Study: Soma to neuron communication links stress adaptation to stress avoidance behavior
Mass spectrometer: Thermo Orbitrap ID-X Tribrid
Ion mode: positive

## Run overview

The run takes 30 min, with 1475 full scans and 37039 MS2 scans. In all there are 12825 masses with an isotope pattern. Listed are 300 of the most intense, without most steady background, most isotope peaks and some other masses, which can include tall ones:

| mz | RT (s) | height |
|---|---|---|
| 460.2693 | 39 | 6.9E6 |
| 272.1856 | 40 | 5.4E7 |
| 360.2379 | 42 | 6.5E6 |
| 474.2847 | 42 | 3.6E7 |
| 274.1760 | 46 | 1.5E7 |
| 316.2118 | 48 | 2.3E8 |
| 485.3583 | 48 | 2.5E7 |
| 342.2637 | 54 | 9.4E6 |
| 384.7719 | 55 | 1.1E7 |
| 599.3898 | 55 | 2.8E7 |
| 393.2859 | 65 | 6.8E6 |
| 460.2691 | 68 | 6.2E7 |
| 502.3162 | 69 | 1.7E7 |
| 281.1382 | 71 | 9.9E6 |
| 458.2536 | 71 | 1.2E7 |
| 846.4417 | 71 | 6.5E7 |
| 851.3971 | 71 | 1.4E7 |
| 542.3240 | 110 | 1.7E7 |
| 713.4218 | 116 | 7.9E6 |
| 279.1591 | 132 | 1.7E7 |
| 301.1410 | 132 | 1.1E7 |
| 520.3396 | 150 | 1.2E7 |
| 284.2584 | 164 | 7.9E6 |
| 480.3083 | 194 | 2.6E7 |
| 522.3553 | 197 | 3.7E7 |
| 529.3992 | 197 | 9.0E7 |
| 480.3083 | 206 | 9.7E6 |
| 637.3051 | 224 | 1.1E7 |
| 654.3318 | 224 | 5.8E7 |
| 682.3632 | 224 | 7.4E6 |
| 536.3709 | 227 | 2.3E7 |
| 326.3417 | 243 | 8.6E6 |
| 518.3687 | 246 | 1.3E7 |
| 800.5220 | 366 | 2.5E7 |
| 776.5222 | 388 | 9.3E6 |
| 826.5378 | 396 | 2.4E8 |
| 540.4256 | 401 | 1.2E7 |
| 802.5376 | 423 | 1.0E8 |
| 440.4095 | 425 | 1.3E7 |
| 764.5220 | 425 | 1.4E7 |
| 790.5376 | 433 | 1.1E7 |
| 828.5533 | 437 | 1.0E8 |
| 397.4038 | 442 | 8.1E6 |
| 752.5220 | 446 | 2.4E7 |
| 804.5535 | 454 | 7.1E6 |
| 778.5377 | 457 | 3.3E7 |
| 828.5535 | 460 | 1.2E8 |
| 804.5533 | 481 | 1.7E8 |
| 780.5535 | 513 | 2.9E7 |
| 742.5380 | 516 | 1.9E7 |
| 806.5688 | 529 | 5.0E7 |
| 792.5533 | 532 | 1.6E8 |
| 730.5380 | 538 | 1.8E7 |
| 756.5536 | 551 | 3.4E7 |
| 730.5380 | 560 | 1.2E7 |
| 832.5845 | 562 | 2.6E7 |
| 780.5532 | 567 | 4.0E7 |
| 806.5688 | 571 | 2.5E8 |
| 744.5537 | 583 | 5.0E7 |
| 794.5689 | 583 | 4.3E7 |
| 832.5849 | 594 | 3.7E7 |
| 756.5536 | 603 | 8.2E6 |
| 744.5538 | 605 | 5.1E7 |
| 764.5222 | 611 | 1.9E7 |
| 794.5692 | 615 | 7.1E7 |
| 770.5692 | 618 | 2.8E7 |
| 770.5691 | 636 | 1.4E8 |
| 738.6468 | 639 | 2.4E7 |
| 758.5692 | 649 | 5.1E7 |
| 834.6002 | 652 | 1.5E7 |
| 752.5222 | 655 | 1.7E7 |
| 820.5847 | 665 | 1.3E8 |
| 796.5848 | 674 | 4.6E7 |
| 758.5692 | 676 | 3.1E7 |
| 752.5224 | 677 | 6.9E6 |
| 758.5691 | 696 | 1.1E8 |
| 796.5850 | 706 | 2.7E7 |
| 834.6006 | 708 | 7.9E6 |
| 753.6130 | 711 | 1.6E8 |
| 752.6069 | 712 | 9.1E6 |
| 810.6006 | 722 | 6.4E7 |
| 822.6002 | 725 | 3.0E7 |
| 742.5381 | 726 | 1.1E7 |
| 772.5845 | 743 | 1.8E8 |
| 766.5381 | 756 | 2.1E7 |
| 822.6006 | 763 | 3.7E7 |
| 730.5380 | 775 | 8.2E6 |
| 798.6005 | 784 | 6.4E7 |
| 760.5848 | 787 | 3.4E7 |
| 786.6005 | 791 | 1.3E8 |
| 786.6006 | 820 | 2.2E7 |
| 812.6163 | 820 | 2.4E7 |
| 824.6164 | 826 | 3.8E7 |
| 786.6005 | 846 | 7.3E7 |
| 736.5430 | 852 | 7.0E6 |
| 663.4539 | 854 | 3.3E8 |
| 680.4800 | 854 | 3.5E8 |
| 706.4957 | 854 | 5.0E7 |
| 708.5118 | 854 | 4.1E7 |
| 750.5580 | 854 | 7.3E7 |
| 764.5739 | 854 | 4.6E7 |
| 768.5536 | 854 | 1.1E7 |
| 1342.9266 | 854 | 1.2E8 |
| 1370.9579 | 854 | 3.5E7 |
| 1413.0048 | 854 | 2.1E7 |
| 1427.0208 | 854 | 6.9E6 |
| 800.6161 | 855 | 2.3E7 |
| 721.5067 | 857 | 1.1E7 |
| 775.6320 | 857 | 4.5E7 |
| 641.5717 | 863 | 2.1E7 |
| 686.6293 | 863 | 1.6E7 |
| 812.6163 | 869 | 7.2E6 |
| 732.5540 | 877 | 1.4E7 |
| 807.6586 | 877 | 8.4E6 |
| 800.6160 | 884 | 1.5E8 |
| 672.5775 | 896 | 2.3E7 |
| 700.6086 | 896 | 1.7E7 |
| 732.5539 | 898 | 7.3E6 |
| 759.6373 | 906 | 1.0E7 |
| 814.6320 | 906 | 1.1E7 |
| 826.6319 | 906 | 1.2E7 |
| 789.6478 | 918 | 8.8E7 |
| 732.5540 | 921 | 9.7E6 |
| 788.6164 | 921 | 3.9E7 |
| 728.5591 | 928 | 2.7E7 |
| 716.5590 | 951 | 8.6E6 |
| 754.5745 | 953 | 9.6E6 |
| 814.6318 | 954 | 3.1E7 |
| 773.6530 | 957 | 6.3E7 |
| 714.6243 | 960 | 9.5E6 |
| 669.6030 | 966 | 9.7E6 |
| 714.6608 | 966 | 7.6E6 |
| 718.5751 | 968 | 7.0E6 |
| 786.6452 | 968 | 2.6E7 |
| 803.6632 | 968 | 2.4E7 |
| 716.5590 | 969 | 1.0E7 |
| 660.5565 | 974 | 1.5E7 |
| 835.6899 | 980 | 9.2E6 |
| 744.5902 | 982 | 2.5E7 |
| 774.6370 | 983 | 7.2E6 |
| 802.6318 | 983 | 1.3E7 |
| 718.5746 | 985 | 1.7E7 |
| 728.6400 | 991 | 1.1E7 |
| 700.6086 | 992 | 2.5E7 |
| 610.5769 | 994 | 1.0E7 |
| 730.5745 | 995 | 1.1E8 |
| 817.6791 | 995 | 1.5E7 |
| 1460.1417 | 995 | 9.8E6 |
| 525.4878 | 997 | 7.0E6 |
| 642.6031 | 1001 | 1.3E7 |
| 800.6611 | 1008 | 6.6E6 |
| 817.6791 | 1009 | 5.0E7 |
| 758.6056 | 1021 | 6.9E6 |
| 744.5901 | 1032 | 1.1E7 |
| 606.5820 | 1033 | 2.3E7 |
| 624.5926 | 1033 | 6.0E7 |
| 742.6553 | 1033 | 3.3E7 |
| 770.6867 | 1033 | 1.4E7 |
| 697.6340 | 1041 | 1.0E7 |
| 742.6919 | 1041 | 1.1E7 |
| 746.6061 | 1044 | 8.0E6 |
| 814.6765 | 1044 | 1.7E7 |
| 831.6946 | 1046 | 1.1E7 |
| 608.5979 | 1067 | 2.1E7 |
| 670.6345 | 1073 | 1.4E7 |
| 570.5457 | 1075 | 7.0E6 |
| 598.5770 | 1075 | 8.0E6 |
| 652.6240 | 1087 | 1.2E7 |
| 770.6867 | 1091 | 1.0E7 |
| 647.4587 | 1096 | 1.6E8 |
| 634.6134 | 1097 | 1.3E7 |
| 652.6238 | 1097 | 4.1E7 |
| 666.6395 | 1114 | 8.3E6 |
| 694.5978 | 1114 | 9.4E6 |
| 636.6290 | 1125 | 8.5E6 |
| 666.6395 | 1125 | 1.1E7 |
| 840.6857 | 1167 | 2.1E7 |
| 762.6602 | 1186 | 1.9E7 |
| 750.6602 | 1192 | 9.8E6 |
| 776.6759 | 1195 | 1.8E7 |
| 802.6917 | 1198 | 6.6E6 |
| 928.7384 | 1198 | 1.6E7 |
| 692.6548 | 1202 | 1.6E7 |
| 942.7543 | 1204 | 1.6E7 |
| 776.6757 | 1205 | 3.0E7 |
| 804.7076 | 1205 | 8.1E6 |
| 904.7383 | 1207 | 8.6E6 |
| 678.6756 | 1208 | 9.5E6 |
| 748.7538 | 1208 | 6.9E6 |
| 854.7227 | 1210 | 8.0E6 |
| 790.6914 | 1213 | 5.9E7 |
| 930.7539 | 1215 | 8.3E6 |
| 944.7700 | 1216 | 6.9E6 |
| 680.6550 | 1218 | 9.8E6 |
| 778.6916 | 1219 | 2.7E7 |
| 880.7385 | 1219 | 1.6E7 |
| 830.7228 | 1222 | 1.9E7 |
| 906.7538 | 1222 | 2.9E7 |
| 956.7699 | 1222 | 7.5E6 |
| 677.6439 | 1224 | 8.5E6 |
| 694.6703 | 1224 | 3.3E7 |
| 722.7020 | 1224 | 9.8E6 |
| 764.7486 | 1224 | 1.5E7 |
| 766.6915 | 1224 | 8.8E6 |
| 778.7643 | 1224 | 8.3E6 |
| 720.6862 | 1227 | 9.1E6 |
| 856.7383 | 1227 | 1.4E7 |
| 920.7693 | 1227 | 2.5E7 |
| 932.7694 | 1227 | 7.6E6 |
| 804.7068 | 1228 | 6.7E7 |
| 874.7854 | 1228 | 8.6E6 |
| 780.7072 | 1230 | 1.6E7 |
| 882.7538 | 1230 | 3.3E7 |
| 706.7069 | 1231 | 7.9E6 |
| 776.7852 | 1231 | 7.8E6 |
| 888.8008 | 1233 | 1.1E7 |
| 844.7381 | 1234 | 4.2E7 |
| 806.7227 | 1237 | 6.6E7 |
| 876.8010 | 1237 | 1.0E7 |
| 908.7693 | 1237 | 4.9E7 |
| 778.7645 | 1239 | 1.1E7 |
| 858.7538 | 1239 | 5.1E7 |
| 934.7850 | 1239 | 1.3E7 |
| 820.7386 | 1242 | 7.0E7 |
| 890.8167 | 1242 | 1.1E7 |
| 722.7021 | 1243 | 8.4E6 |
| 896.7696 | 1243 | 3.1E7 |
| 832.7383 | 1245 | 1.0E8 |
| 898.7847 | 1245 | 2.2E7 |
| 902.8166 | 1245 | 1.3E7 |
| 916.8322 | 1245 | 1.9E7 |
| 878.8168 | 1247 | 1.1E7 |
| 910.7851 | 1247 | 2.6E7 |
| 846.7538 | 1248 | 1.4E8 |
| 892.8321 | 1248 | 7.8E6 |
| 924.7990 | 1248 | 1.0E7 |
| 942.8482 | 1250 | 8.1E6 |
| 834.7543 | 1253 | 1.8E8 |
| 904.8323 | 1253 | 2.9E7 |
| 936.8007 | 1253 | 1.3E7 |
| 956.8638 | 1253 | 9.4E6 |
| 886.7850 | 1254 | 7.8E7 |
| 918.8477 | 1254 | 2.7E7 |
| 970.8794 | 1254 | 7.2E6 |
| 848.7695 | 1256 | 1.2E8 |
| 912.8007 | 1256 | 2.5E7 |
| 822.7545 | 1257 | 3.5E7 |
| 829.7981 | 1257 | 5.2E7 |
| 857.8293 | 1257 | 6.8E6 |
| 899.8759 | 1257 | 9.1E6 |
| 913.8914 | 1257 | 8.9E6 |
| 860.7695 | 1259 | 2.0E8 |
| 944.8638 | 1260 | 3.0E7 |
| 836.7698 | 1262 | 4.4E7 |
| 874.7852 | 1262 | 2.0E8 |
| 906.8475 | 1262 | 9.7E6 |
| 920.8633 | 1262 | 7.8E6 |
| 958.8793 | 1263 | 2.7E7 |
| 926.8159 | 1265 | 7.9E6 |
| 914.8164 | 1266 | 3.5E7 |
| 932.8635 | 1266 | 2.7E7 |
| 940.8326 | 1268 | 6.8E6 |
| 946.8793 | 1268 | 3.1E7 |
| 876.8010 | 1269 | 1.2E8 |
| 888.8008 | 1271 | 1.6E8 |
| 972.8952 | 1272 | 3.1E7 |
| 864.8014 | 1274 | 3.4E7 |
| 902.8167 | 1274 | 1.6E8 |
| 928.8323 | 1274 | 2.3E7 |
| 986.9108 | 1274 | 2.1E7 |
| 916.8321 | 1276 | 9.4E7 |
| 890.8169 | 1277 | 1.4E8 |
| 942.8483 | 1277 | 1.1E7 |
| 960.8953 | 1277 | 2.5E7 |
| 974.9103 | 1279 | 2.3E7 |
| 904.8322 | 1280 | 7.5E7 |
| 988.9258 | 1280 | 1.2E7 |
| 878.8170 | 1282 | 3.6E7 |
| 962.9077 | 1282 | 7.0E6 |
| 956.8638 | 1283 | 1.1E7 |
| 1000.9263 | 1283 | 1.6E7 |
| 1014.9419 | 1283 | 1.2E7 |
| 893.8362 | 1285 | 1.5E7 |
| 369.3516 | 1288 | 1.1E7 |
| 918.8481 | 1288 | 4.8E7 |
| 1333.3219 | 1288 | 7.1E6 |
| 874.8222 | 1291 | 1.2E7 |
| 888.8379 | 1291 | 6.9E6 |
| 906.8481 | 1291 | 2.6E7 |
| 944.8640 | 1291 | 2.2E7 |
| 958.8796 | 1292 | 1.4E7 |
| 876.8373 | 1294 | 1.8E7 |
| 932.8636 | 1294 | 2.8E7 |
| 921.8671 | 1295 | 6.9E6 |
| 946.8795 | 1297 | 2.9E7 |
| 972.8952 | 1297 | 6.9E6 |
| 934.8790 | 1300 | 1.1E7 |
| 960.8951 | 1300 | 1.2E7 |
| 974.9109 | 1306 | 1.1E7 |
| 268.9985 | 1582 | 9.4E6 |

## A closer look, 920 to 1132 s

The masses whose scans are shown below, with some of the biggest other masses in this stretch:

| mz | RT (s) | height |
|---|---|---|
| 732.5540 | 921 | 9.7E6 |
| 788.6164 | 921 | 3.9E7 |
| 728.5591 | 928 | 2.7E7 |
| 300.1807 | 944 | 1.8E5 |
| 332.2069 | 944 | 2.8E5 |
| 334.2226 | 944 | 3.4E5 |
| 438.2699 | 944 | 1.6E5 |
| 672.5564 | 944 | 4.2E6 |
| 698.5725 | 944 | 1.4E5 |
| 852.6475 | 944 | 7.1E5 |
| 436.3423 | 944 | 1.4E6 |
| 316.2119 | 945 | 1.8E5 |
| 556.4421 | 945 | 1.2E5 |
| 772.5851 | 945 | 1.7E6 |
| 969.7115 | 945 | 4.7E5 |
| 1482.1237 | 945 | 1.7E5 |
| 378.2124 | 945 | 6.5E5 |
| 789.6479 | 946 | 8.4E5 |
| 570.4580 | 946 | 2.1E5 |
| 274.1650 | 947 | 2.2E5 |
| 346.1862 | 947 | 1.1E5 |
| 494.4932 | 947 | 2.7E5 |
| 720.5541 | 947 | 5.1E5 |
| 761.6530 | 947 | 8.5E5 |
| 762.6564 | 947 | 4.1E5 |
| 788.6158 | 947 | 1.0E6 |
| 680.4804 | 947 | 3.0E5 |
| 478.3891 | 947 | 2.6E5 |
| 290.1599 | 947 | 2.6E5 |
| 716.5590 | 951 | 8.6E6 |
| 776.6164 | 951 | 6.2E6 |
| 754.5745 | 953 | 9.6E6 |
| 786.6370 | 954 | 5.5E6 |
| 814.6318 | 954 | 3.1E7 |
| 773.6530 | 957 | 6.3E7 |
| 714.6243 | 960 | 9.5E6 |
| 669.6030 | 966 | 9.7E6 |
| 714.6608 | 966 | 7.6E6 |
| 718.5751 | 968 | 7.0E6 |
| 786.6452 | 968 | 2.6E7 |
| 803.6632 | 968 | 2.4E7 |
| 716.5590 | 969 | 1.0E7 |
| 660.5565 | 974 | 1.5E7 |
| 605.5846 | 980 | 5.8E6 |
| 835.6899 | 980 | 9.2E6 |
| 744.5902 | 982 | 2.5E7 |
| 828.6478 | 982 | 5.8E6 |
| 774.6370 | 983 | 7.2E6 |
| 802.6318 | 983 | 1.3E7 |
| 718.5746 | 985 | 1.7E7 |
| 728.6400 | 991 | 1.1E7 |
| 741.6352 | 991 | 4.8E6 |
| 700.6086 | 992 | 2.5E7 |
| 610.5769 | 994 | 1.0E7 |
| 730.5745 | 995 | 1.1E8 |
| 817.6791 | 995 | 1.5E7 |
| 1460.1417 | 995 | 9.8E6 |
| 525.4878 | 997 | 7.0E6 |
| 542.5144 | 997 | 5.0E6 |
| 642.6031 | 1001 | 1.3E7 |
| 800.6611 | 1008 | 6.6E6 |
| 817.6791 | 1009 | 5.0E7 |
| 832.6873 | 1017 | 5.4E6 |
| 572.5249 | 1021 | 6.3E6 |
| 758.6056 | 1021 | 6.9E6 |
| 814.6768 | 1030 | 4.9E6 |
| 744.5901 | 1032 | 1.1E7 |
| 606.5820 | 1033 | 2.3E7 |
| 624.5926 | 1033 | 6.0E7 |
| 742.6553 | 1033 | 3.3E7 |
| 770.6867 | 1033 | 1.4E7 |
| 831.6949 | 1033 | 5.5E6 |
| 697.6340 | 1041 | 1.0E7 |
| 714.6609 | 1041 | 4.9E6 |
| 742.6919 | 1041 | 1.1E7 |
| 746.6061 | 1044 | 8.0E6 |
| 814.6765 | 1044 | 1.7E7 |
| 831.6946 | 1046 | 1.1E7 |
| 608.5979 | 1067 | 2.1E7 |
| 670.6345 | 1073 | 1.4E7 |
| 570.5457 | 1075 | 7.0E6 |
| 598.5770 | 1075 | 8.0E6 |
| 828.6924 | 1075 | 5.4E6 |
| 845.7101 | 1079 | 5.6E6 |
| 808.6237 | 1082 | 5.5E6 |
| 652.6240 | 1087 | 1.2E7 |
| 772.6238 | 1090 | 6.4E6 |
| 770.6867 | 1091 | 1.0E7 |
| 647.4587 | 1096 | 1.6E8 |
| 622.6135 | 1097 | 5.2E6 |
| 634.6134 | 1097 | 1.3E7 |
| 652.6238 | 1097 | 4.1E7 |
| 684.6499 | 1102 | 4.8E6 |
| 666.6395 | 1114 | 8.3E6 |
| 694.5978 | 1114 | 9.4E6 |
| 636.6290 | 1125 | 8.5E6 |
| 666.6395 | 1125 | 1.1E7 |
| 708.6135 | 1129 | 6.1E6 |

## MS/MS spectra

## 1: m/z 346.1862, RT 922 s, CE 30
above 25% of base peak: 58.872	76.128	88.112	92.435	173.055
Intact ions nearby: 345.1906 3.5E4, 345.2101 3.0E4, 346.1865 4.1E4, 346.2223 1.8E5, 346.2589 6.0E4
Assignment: Ion formula probably C16H28NO7+. Another ion of the same compound would help confirm this. Some main peaks are unassigned, so the spectrum may be mixed. The spectrum may be mixed.

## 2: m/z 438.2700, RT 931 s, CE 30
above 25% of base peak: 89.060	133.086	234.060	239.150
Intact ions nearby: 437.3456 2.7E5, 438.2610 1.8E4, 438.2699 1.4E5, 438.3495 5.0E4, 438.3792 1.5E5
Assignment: Ion formula probably C20H40NO9+. The call may need more than this one scan. The spectrum may be mixed.
Annotated peaks: 89.060 C4H9O2+ | 133.086 C6H13O3+ | 234.060 C8H12NO7+

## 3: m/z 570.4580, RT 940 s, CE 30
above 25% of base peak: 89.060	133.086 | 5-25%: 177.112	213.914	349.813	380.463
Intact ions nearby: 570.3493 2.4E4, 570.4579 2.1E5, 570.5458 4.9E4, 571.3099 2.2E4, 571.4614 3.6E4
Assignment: Ion C29H64NO9+, likely [M+NH4]+ of C29H60O9; structure open. Likely class: Organooxygen compounds.
Ranked candidates for C29H60O9 [M+NH4]+: CCCCCCCCCCCC(C)OCCOCCOCCOCCOCCOCCOCCOCCO (26%) | CCCCCCCCCCCCCOCCOCCOCCOCCOCCOCCOCCOCCO (14%) | CCCCCCCCCCC(CC)OCCOCCOCCOCCOCCOCCOCCOCCO (in silico) (4%) | CCCCCCC(CCCCCC)OCCOCCOCCOCCOCCOCCOCCOCCO (in silico) (3%) | something else (53%)
Annotated peaks: 89.060 C4H9O2+ | 133.086 C6H13O3+ | 177.112 C8H17O4+

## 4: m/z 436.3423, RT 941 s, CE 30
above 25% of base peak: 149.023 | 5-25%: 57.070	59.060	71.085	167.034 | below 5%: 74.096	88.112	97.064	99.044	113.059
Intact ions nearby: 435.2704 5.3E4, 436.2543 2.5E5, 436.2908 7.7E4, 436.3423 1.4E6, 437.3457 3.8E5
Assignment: Ion C26H46NO4+, likely [M+NH4]+ of C26H42O4; structure open.
Annotated peaks: 57.070 C4H9+ | 71.085 C5H11+ | 149.023 C8H5O3+ | 167.034 C8H7O4+

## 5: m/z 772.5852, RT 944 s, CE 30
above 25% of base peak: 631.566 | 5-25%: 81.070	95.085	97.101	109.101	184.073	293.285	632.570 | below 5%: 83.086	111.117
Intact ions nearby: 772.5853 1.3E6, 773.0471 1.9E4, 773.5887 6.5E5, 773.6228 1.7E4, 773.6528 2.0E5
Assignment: Composition C43H83NO8P+; not identified further.
Annotated peaks: 81.070 C6H9+ | 83.086 C6H11+ | 95.085 C7H11+ | 97.101 C7H13+ | 109.101 C8H13+ | 111.117 C8H15+ | 184.073 C5H15NO4P+ | 631.566 C41H75O4+

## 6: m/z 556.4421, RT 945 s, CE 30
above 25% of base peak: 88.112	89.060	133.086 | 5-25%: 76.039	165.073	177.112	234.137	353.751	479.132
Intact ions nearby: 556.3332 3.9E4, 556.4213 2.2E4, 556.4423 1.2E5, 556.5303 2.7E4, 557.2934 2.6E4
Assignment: Composition C28H62NO9+; not identified further.
Annotated peaks: 89.060 C4H9O2+ | 133.086 C6H13O3+ | 177.112 C8H17O4+

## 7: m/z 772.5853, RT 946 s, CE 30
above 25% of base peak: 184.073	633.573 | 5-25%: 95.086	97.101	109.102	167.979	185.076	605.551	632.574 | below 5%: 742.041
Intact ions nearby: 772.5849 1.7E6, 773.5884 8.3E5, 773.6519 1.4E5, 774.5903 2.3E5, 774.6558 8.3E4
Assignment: Composition C43H83NO8P+; not identified further.
Annotated peaks: 95.086 C7H11+ | 97.101 C7H13+ | 109.102 C8H13+ | 184.073 C5H15NO4P+ | 605.551 C39H73O4+ | 632.574 C37H79NO4P+

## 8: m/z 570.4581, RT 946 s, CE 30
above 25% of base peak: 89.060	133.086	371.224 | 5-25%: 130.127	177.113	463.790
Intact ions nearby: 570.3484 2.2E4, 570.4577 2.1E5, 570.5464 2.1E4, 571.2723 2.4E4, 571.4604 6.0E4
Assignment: Ion C29H64NO9+, likely [M+NH4]+ of C29H60O9; structure open.
Ranked candidates for C29H60O9 [M+NH4]+: CCCCCCCCCCCC(C)OCCOCCOCCOCCOCCOCCOCCOCCO (26%) | CCCCCCCCCCCCCOCCOCCOCCOCCOCCOCCOCCOCCO (14%) | CCCCCCCCCCC(CC)OCCOCCOCCOCCOCCOCCOCCOCCO (in silico) (4%) | CCCCCCC(CCCCCC)OCCOCCOCCOCCOCCOCCOCCOCCO (in silico) (3%) | something else (53%)
Annotated peaks: 89.060 C4H9O2+ | 133.086 C6H13O3+ | 177.113 C8H17O4+

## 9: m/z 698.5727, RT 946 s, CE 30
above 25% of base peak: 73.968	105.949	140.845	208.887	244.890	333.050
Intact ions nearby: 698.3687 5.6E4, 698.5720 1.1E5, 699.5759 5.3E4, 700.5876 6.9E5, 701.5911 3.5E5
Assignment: Likely inorganic or metal-containing ion.

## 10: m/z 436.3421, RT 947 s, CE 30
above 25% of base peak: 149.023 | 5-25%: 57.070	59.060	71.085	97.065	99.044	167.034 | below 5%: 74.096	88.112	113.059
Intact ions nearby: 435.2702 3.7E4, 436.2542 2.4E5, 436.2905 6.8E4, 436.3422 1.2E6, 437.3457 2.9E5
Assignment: Ion C26H46NO4+, likely [M+NH4]+ of C26H42O4; structure open.
Annotated peaks: 57.070 C4H9+ | 71.085 C5H11+ | 97.065 C6H9O+ | 99.044 C5H7O2+ | 149.023 C8H5O3+ | 167.034 C8H7O4+

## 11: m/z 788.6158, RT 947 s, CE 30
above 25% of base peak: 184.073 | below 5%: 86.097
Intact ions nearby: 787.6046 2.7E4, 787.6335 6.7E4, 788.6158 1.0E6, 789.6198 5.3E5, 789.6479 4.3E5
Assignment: phosphatidylcholine; PC 36:1; C44H86NO8P; [M+H]+.
Annotated peaks: 184.073 C5H15NO4P+

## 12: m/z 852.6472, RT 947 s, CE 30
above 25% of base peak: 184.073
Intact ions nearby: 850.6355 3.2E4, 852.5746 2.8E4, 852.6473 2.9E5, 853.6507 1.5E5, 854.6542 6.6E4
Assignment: Ion C49H91NO8P+, likely [M+H]+ of C49H90NO8P; structure open.
Annotated peaks: 184.073 C5H15NO4P+

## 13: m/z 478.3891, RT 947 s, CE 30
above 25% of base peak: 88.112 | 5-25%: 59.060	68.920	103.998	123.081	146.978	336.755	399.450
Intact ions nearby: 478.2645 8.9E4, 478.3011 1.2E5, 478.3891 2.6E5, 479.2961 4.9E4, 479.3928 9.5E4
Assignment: Ion formula probably C29H52NO4+.
Annotated peaks: 88.112 C5H14N+ | 103.998 C2H2NO4+ | 123.081 C8H11O+

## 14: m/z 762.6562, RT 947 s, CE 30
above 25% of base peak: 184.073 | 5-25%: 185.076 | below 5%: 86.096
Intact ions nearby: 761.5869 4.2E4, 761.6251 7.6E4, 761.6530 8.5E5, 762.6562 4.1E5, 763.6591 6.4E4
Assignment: Probably SM 38:0;O2, C43H89N2O6P, as [M+H]+. The selected precursor is its M+1 isotope peak.

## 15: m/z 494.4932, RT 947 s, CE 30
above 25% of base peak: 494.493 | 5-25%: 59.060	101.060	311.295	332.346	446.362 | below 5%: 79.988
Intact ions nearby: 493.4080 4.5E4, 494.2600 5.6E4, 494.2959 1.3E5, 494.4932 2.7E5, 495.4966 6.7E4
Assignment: Ion formula probably C32H64NO2+. A better scan would help confirm this.

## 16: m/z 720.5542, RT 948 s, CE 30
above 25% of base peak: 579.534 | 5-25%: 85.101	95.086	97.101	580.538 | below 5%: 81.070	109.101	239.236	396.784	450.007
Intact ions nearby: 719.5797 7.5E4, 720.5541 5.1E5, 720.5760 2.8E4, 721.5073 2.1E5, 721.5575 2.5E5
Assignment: phosphatidylethanolamine; PE 34:0; C39H78NO8P; [M+H]+. Sum composition; the individual chains are not resolved.
Annotated peaks: 81.070 C6H9+ | 85.101 C6H13+ | 95.086 C7H11+ | 97.101 C7H13+ | 109.101 C8H13+ | 579.534 C37H71O4+

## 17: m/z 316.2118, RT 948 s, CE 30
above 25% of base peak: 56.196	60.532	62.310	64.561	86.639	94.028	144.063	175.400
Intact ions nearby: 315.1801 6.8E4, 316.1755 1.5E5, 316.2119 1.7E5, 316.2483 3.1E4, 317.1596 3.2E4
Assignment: Ion formula probably C16H30NO5+. A better scan would help confirm this. Some main peaks are unassigned, so the spectrum may be mixed. The spectrum may be mixed.

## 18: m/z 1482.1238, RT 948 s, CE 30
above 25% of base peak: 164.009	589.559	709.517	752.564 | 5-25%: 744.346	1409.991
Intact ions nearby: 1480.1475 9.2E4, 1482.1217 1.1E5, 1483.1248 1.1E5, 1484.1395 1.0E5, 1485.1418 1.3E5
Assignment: Ion formula probably C82H160N2NaO14P2+. Another ion of the same compound would help confirm this. Some main peaks are unassigned, so the spectrum may be mixed.

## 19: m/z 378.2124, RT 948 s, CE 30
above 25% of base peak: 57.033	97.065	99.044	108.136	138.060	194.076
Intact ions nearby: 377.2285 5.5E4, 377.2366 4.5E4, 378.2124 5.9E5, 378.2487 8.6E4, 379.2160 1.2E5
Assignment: Ion C17H32NO8+, likely [M+NH4]+ of C17H28O8; structure open. A better scan would help confirm this.
Ranked candidates for C17H28O8 [M+NH4]+: C(OCC(COCC1CO1)(COCC1CO1)COCC1CO1)C1CO1 (34%) | CCC(=O)OCC(COC(=O)CC)(COC(=O)CC)COC(=O)CC (5%) | something else (61%)
Annotated peaks: 57.033 C3H5O+ | 97.065 C6H9O+ | 99.044 C5H7O2+

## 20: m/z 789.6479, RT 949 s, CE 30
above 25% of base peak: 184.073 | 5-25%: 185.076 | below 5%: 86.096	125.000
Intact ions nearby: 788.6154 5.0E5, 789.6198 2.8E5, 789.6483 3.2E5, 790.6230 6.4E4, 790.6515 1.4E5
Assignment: Ion formula probably C44H90N2O7P+.
Annotated peaks: 184.073 C5H15NO4P+

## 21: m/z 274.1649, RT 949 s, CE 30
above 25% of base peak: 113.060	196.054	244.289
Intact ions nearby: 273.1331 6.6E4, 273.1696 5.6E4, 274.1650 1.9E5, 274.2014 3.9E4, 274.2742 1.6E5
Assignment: Ion formula probably C13H24NO5+. A better scan would help confirm this. The spectrum may be mixed.

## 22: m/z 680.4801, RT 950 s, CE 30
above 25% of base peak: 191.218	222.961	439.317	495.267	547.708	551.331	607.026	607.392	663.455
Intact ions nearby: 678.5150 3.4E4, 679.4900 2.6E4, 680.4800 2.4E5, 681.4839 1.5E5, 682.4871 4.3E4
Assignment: Ion formula probably C42H67NO4P+. A better scan would help confirm this.

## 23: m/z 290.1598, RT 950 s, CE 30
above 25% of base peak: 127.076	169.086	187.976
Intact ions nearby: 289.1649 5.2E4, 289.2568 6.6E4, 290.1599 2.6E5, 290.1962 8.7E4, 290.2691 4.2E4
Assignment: Ion formula probably C13H24NO6+.
Annotated peaks: 127.076 C7H11O2+ | 169.086 C9H13O3+

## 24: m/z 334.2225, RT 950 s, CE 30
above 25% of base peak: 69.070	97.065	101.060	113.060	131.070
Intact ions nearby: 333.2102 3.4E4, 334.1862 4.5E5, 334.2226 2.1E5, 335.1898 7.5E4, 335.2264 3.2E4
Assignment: Composition C16H32NO6+; not identified further.
Annotated peaks: 69.070 C5H9+ | 97.065 C6H9O+ | 101.060 C5H9O2+ | 113.060 C6H9O2+ | 131.070 C6H11O3+

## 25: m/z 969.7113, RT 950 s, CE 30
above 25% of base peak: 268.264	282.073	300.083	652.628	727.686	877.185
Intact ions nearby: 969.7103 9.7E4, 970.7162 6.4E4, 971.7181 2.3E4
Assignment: Ion C50H102N2O13P+, likely [M+H]+ of C50H101N2O13P; structure open.
Ranked candidates for C50H101N2O13P [M+H]+: PE-NMe-GlcCer 16:0(3OH,4OH,14Me)/24:0(2OH), CCCCCCCCCCCCCCCCCCCCCCC(O)C(=O)NC(COC1OC(COP(=O)(O)OCCNC)C(O)C(O)C1O)C(O)C(O)CCCCCCCCCCC(C)C (25%) | something else (75%)
Annotated peaks: 282.073 C9H17NO7P+ | 300.083 C9H19NO8P+

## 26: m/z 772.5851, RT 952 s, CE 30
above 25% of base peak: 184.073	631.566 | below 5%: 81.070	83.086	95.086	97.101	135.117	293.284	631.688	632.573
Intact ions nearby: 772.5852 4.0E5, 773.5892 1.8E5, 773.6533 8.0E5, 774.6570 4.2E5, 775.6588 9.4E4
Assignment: Composition C43H83NO8P+; not identified further.
Annotated peaks: 184.073 C5H15NO4P+ | 631.566 C41H75O4+ | 632.573 C37H79NO4P+

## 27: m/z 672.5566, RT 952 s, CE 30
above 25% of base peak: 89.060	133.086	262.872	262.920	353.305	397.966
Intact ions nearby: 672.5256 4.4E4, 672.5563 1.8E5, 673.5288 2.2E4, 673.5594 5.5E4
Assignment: Ion formula probably C42H74NO5+.
Annotated peaks: 353.305 C22H41O3+

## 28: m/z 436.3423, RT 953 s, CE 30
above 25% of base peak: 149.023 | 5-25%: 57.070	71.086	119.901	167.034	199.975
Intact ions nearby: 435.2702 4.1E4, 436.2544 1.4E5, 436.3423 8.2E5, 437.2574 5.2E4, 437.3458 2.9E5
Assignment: Ion C26H46NO4+, likely [M+NH4]+ of C26H42O4; structure open.
Ranked candidates for C26H42O4 [M+NH4]+: Dinonyl phthalate, CCCCCCCCCOC(=O)c1ccccc1C(=O)OCCCCCCCCC (11%) | Octyl decyl phthalate, CCCCCCCCCCOC(=O)c1ccccc1C(=O)OCCCCCCCC (5%) | 1-O-heptyl 2-O-undecyl benzene-1,2-dicarboxylate, CCCCCCCCCCCOC(=O)c1ccccc1C(=O)OCCCCCCC (4%) | bis(2-ethylheptyl) benzene-1,2-dicarboxylate, CCCCCC(CC)COC(=O)c1ccccc1C(=O)OCC(CC)CCCCC (3%) | something else (77%)
Annotated peaks: 57.070 C4H9+ | 71.086 C5H11+ | 149.023 C8H5O3+ | 167.034 C8H7O4+

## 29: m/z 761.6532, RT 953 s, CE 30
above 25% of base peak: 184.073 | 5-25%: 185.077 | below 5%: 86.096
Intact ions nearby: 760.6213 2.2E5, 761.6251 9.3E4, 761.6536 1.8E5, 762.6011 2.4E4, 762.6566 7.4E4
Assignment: Ion C43H90N2O6P+, likely [M+H]+ of C43H89N2O6P; structure open.
Annotated peaks: 184.073 C5H15NO4P+

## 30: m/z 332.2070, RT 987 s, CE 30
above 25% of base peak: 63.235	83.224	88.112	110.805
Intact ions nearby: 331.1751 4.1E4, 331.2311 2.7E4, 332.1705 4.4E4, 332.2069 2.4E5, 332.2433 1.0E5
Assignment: Ion formula probably C16H30NO6+. Another ion of the same compound would help confirm this. Some main peaks are unassigned, so the spectrum may be mixed.

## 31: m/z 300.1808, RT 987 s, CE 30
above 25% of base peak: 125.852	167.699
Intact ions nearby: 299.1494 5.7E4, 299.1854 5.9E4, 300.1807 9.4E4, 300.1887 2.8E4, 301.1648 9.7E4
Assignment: Ion formula probably C15H26NO5+. A better scan would help confirm this. Some main peaks are unassigned, so the spectrum may be mixed. The spectrum may be mixed.

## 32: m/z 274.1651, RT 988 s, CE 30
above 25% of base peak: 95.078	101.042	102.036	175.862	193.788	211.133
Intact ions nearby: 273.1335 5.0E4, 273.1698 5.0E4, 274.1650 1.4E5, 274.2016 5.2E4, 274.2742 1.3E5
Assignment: Composition C13H24NO5+; not identified further. A better scan would help confirm this. The spectrum may be mixed.

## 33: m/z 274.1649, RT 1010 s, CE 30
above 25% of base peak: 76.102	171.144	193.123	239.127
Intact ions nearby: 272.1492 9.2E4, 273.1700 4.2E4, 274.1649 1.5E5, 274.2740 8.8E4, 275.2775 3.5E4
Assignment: Ion formula probably C13H24NO5+.
Annotated peaks: 193.123 C12H17O2+ | 239.127 C13H19O4+

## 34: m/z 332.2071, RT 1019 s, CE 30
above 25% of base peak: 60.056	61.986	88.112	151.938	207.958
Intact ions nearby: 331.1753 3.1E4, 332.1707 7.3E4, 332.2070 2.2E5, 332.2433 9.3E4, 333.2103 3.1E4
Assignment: Ion formula probably C16H30NO6+. A better scan would help confirm this.

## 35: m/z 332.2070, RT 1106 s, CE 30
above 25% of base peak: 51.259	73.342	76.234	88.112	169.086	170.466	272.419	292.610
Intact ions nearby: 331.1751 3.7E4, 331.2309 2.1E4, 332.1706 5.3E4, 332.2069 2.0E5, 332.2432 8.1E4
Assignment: Ion formula probably C16H30NO6+. Another ion of the same compound would help confirm this. Some main peaks are unassigned, so the spectrum may be mixed.

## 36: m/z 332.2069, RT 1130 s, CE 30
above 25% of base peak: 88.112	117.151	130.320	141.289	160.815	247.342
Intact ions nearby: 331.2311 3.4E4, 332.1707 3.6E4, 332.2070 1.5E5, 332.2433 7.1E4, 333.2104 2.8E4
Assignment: Ion formula probably C16H30NO6+. Another ion of the same compound would help confirm this. Some main peaks are unassigned, so the spectrum may be mixed.

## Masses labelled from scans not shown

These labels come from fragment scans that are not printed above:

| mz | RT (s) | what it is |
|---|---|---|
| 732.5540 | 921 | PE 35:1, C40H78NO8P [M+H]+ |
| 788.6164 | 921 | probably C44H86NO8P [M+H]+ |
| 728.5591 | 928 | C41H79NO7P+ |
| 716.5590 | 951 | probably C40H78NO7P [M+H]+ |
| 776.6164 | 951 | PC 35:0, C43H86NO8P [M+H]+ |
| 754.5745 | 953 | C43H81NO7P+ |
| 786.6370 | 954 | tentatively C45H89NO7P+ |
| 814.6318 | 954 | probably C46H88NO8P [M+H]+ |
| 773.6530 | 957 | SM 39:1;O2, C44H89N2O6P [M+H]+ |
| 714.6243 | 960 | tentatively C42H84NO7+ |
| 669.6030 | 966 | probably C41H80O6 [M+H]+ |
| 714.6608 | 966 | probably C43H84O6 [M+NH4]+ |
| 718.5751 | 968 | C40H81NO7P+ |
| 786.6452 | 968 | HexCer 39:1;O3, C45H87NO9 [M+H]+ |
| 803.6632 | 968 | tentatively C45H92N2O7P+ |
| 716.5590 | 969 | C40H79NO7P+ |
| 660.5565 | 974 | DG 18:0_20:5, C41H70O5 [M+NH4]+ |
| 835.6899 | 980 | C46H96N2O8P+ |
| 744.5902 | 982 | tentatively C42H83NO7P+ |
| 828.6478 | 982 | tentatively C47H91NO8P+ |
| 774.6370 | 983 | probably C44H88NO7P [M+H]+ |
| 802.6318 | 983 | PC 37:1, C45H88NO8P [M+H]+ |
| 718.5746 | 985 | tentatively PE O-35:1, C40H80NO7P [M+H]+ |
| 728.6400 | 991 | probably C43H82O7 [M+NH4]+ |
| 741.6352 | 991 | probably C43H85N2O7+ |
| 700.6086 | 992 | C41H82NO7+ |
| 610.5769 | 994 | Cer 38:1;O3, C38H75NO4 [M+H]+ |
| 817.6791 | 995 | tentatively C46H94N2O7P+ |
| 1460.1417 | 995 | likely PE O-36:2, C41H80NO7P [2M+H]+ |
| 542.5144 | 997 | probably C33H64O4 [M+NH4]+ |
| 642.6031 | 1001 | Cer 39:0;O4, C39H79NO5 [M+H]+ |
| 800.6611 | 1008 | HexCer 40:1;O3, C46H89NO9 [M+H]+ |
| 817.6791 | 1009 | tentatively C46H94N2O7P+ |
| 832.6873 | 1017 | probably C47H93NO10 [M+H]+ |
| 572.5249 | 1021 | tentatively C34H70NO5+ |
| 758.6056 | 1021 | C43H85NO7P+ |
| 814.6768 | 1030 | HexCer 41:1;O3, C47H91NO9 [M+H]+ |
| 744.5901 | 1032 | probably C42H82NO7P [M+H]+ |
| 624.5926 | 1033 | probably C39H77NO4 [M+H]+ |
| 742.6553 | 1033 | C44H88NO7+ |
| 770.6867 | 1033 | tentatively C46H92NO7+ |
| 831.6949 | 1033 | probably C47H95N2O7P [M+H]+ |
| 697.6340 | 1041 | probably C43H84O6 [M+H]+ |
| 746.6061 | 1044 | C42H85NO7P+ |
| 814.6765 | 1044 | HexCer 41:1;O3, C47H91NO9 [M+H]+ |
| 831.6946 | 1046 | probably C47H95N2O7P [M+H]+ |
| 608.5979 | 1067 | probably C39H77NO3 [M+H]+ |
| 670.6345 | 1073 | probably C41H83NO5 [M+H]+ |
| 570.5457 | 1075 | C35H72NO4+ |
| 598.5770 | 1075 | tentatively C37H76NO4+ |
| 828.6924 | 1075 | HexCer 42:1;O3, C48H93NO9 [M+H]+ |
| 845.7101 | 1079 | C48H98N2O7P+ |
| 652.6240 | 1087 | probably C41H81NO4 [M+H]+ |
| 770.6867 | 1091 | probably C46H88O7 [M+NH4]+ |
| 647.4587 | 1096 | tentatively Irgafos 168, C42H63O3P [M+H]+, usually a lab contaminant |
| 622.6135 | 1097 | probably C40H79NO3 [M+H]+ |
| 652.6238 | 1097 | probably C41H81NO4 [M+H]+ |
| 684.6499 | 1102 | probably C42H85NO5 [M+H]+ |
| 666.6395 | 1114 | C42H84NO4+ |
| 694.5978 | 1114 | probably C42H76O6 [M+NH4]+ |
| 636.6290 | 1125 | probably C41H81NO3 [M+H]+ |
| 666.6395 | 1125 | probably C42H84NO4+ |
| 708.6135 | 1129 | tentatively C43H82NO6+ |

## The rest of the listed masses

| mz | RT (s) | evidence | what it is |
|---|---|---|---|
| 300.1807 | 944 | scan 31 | tentatively C15H26NO5+ (the spectrum may be mixed) |
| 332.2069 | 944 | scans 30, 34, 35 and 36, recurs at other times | tentatively C16H30NO6+ (the spectrum may be mixed) (perhaps background, or a peak's tail) |
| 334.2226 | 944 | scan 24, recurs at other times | C16H32NO6+ (perhaps background, or a peak's tail) |
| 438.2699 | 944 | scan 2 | tentatively C20H40NO9+ (the spectrum may be mixed) |
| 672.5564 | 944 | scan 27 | tentatively C42H74NO5+ |
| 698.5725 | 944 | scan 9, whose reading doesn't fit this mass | not assigned |
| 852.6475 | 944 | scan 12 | probably C49H90NO8P [M+H]+ |
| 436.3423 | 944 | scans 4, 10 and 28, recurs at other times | probably C26H42O4 [M+NH4]+ (perhaps background, or a peak's tail) |
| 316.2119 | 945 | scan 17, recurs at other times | tentatively C16H30NO5+ (the spectrum may be mixed) (perhaps background, or a peak's tail) |
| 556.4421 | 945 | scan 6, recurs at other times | C28H62NO9+ (perhaps background, or a peak's tail) |
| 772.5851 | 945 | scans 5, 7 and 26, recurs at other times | C43H83NO8P+ (perhaps background, or a peak's tail) |
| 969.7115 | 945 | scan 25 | probably C50H101N2O13P [M+H]+ |
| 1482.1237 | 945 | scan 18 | tentatively C82H160N2NaO14P2+ (the spectrum may be mixed) |
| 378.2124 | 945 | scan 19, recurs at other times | probably C17H28O8 [M+NH4]+ (perhaps background, or a peak's tail) |
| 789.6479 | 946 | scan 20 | tentatively C44H90N2O7P+ |
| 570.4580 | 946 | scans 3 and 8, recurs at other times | probably C29H60O9 [M+NH4]+ (perhaps background, or a peak's tail) |
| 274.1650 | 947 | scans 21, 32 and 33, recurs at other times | tentatively C13H24NO5+ (the spectrum may be mixed) (perhaps background, or a peak's tail) |
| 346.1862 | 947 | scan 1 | tentatively C16H28NO7+ (the spectrum may be mixed) |
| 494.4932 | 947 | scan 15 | tentatively C32H64NO2+ |
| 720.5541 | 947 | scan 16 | PE 34:0, C39H78NO8P [M+H]+ |
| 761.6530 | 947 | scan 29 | probably C43H89N2O6P [M+H]+ |
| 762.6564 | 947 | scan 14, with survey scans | probably an isotope peak of 761.6530 |
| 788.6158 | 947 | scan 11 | PC 36:1, C44H86NO8P [M+H]+ |
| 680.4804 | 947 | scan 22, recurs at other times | tentatively C42H67NO4P+ (perhaps background, or a peak's tail) |
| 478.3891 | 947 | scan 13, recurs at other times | tentatively C29H52NO4+ (perhaps background, or a peak's tail) |
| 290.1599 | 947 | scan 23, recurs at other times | tentatively C13H24NO6+ (perhaps background, or a peak's tail) |
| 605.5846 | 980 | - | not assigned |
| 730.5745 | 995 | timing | probably [M+H]+ of the molecule that gives 1460.1417 (likely PE O-36:2) |
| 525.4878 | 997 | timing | probably [M+H]+ of the molecule that gives 542.5144 (C33H64O4) |
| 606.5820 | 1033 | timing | probably [M+H-H2O]+ of the molecule that gives 624.5926 (C39H77NO4) |
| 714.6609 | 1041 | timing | probably [M+NH4]+ of the molecule that gives 697.6340 (C43H84O6) |
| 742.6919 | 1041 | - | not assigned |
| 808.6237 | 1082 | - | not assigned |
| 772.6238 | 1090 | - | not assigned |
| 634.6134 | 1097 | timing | probably [M+H-H2O]+ of the molecule that gives 652.6238 (C41H81NO4) |

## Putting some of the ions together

- At 995 s, 2 masses probably come from one molecule, likely PE O-36:2 (C41H80NO7P): 1460.1417 [2M+H]+ and 730.5745 [M+H]+.
- At 997 s, 2 masses probably come from one molecule, C33H64O4: 542.5144 [M+NH4]+ and 525.4878 [M+H]+.
- At 1033 s, 2 masses probably come from one molecule, C39H77NO4: 624.5926 [M+H]+ and 606.5820 [M+H-H2O]+.
- At 1041 s, 2 masses probably come from one molecule, C43H84O6: 697.6340 [M+H]+ and 714.6609 [M+NH4]+.
- At 1097 s, 2 masses probably come from one molecule, C41H81NO4: 652.6238 [M+H]+ and 634.6134 [M+H-H2O]+.